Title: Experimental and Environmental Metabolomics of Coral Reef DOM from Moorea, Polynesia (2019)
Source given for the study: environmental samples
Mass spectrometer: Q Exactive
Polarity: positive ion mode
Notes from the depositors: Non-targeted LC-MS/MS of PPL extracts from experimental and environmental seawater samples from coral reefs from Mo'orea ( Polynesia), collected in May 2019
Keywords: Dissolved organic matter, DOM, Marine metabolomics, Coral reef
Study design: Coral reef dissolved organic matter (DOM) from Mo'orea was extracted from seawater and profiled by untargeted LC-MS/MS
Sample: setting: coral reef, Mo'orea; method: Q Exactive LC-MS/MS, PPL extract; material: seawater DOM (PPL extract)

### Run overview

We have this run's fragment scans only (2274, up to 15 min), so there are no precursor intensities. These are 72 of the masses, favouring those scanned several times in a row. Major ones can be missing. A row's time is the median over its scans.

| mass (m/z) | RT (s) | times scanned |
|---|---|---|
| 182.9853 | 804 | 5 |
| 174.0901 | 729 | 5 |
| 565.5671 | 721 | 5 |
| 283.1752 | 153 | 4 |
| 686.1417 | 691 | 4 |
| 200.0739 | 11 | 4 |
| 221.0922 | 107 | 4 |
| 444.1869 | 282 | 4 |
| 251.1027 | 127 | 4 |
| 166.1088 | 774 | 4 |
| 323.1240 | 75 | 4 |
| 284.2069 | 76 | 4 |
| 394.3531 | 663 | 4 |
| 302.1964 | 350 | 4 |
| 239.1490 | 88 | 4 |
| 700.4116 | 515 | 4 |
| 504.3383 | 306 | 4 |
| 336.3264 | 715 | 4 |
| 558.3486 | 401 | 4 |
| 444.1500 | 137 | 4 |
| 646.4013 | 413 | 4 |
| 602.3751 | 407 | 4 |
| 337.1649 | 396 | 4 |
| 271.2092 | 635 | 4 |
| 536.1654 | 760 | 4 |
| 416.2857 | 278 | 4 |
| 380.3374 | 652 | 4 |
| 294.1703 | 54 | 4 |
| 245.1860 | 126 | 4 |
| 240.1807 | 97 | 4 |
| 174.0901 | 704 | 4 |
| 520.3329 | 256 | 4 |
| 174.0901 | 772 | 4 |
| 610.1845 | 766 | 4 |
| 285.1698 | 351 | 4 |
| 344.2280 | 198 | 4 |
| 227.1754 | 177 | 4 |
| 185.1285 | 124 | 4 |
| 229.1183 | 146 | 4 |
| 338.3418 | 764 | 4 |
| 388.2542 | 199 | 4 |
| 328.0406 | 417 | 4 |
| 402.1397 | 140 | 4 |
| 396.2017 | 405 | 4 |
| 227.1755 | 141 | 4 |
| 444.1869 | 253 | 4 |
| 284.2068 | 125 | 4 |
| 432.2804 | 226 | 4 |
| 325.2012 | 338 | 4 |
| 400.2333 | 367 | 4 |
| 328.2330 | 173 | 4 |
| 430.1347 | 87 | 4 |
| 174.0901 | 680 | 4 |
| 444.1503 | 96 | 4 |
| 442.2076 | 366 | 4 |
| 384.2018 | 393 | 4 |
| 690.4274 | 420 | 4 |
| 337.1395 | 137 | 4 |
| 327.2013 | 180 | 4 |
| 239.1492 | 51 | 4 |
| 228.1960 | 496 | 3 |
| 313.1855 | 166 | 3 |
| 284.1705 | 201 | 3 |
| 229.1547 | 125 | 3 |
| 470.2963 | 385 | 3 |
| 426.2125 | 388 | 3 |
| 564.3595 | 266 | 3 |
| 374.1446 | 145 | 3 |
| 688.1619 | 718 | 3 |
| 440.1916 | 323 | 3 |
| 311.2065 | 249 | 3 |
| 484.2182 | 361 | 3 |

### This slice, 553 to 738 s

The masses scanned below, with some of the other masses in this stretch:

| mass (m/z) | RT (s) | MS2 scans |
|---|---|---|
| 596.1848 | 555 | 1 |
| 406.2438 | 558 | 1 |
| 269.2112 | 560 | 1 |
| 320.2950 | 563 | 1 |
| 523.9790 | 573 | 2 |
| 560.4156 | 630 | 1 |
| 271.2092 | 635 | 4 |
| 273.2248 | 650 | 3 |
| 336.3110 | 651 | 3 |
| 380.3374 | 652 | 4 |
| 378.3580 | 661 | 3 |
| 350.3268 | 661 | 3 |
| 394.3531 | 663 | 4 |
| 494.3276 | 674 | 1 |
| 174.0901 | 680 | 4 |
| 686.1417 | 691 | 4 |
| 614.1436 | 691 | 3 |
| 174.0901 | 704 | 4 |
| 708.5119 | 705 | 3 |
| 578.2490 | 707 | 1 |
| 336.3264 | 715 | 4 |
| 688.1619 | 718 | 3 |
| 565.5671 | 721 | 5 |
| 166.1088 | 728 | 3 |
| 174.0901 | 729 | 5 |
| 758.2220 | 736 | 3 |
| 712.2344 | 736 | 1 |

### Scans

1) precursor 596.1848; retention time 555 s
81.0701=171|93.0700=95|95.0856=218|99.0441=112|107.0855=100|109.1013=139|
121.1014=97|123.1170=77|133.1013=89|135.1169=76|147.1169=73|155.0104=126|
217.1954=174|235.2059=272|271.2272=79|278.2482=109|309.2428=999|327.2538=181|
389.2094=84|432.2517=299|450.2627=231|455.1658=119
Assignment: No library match. No confident formula. Neutral losses: C2H8NO4P to 455.1658. By mass alone: 147.1169 C11H15+, 135.1169 C10H15+, 133.1013 C10H13+, 123.1170 C9H15+, 121.1014 C9H13+, 109.1013 C8H13+, 107.0855 C8H11+, 99.0441 C5H7O2+, 95.0856 C7H11+, 93.0700 C7H9+, 81.0701 C6H9+.

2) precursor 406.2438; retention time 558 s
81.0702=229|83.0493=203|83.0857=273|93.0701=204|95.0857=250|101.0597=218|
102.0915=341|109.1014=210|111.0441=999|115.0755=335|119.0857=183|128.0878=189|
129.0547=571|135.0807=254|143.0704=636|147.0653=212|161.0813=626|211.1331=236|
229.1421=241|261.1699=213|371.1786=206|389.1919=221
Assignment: The ion is C19H36NO8+. Confidence 0.99.
Peak formulas, by exact mass:
  m/z 261.1699 C13H25O5+
  m/z 211.1331 C12H19O3+
  m/z 161.0813 C7H13O4+
  m/z 147.0653 C6H11O4+
  m/z 143.0704 C7H11O3+
  m/z 135.0807 C9H11O+
  m/z 129.0547 C6H9O3+
  m/z 119.0857 C9H11+
  m/z 115.0755 C6H11O2+
  m/z 111.0441 C6H7O2+
  m/z 109.1014 C8H13+
  m/z 101.0597 C5H9O2+
  m/z 95.0857 C7H11+
  m/z 93.0701 C7H9+
  m/z 83.0857 C6H11+
  m/z 83.0493 C5H7O+
  m/z 81.0702 C6H9+

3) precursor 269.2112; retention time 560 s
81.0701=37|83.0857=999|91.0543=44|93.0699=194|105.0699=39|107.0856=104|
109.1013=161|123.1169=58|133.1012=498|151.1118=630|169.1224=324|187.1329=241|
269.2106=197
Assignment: The ion is C16H29O3+. Confidence 0.99.
Peak formulas, by exact mass:
  m/z 269.2106 precursor
  m/z 187.1329 C10H19O3+ (loss of C6H10)
  m/z 169.1224 C10H17O2+
  m/z 151.1118 C10H15O+
  m/z 133.1012 C10H13+
  m/z 123.1169 C9H15+
  m/z 109.1013 C8H13+
  m/z 107.0856 C8H11+
  m/z 93.0699 C7H9+
  m/z 91.0543 C7H7+
  m/z 83.0857 C6H11+

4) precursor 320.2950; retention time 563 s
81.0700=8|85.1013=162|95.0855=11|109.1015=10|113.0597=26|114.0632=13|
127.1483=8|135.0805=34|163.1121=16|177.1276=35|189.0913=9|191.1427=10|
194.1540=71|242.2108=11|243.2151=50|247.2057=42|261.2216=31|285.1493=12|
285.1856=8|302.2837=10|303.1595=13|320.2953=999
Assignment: The ion is C21H38NO+. Confidence 0.98. Likely class: Benzene and substituted derivatives.
Peak formulas, by exact mass:
  m/z 320.2953 precursor
  m/z 302.2837 C21H36N+ (loss of H2O)
  m/z 261.2216 C18H29O+ (loss of C3H9N)
  m/z 247.2057 C17H27O+ (loss of C4H11N)
  m/z 194.1540 C12H20NO+
  m/z 191.1427 C13H19O+
  m/z 177.1276 C12H17O+
  m/z 163.1121 C11H15O+
  m/z 135.0805 C9H11O+
  m/z 127.1483 C9H19+
  m/z 109.1015 C8H13+
  m/z 95.0855 C7H11+
  m/z 85.1013 C6H13+
  m/z 81.0700 C6H9+

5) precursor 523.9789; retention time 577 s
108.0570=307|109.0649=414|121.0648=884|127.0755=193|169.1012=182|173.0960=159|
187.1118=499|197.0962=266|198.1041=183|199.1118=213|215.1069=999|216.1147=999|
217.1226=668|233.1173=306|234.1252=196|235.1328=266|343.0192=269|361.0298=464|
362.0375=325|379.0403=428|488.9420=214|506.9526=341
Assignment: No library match. Tentative formulas, best first: C16H19BrN3O8S2+, score 0.59. If C16H19BrN3O8S2+: assigned ions: 506.9526 C16H16BrN2O8S2+, 488.9420 C16H14BrN2O7S2+, 362.0375 C13H16NO7S2+, 235.1328 C14H19O3+, 233.1173 C14H17O3+, 217.1226 C14H17O2+, 215.1069 C14H15O2+, 199.1118 C14H15O+, 187.1118 C13H15O+, 173.0960 C12H13O+, 169.1012 C13H13+, 127.0755 C7H11O2+, 121.0648 C8H9O+, 109.0649 C7H9O+. Neutral losses: NH3 to 506.9526, H2O + NH3 to 488.9420.

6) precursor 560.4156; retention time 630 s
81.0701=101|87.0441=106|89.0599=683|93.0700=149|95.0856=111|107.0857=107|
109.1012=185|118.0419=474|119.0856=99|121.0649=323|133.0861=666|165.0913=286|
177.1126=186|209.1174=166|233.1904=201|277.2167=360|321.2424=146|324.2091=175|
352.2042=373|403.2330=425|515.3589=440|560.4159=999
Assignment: [M+NH4]+ of C30H54O8; best candidate, uncertain: CCOCCOCCOCCOCCOCCOCCOCCOc1ccc(C(C)(C)CC(C)(C)C)cc1. Confidence 0.50. Likely class: Benzene and substituted derivatives. This scan alone may not settle the call.
Chance of each structure for C30H54O8 [M+NH4]+:
  CCOCCOCCOCCOCCOCCOCCOCCOc1ccc(C(C)(C)CC(C)(C)C)cc1 50%
  not listed 50%
Peak formulas, by exact mass:
  m/z 560.4159 precursor
  m/z 515.3589 C28H51O8+ (loss of C2H7N)
  m/z 403.2330 C20H35O8+
  m/z 277.2167 C18H29O2+
  m/z 233.1904 C16H25O+
  m/z 209.1174 C12H17O3+
  m/z 165.0913 C10H13O2+
  m/z 121.0649 C8H9O+
  m/z 119.0856 C9H11+
  m/z 118.0419 C8H6O+•
  m/z 109.1012 C8H13+
  m/z 107.0857 C8H11+
  m/z 95.0856 C7H11+
  m/z 93.0700 C7H9+
  m/z 87.0441 C4H7O2+
  m/z 81.0701 C6H9+

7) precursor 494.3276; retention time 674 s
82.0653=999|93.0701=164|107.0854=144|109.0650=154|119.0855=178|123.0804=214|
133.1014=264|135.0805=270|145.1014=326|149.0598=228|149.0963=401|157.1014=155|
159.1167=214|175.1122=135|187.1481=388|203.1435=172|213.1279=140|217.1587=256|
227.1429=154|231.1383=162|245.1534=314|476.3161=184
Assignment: Best ion formula, uncertain: C31H44NO4+. Confidence 0.65.
Peak formulas, by exact mass:
  m/z 476.3161 C31H42NO3+ (loss of H2O)
  m/z 245.1534 C16H21O2+
  m/z 231.1383 C15H19O2+
  m/z 227.1429 C16H19O+
  m/z 217.1587 C15H21O+
  m/z 213.1279 C15H17O+
  m/z 203.1435 C14H19O+
  m/z 187.1481 C14H19+
  m/z 175.1122 C12H15O+
  m/z 159.1167 C12H15+
  m/z 157.1014 C12H13+
  m/z 149.0963 C10H13O+
  m/z 149.0598 C9H9O2+
  m/z 145.1014 C11H13+
  m/z 135.0805 C9H11O+
  m/z 133.1014 C10H13+
  m/z 123.0804 C8H11O+
  m/z 119.0855 C9H11+
  m/z 109.0650 C7H9O+
  m/z 107.0854 C8H11+
  m/z 93.0701 C7H9+
  m/z 82.0653 C5H8N+

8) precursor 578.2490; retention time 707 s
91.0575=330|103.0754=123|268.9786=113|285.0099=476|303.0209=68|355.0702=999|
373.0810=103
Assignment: Reads as siloxane background ion. Confidence 0.95.

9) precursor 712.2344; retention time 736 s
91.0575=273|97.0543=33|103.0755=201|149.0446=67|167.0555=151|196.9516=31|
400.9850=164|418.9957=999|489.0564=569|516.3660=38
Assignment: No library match. No confident formula. By mass alone: 149.0446 C5H9O5+, 103.0755 C5H11O2+.

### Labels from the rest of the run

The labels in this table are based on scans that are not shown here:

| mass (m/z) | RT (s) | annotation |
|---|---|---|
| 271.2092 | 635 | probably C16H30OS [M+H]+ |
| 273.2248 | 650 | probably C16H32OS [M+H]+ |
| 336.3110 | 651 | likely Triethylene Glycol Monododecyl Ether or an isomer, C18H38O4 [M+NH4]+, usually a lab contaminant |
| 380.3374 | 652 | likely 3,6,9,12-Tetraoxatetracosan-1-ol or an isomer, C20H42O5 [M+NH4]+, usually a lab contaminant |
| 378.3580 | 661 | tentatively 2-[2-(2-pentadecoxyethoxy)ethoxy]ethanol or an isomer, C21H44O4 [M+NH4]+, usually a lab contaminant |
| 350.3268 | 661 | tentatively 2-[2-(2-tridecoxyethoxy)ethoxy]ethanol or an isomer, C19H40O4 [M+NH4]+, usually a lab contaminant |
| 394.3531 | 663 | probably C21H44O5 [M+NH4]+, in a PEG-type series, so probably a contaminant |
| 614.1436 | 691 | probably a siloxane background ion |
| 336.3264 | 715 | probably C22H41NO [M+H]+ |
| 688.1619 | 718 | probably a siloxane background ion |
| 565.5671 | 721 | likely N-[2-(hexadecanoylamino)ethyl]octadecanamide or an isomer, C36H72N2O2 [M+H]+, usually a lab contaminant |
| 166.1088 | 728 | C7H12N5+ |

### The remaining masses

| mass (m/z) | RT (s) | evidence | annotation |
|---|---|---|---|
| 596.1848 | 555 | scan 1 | unassigned |
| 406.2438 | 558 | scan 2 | C19H36NO8+ |
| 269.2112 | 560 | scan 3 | C16H29O3+ |
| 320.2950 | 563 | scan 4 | C21H38NO+ |
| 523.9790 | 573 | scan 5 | unassigned |
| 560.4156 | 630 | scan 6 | tentatively CCOCCOCCOCCOCCOCCOCCOCCOc1ccc(C(C)(C)CC(C)(C)C)cc1, C30H54O8 [M+NH4]+, usually a lab contaminant |
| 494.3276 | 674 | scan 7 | tentatively C31H44NO4+ |
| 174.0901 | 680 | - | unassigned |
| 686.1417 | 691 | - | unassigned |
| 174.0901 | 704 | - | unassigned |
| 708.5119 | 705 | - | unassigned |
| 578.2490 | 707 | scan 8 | probably a siloxane background ion |
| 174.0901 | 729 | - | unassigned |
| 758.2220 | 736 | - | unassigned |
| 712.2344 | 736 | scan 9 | unassigned |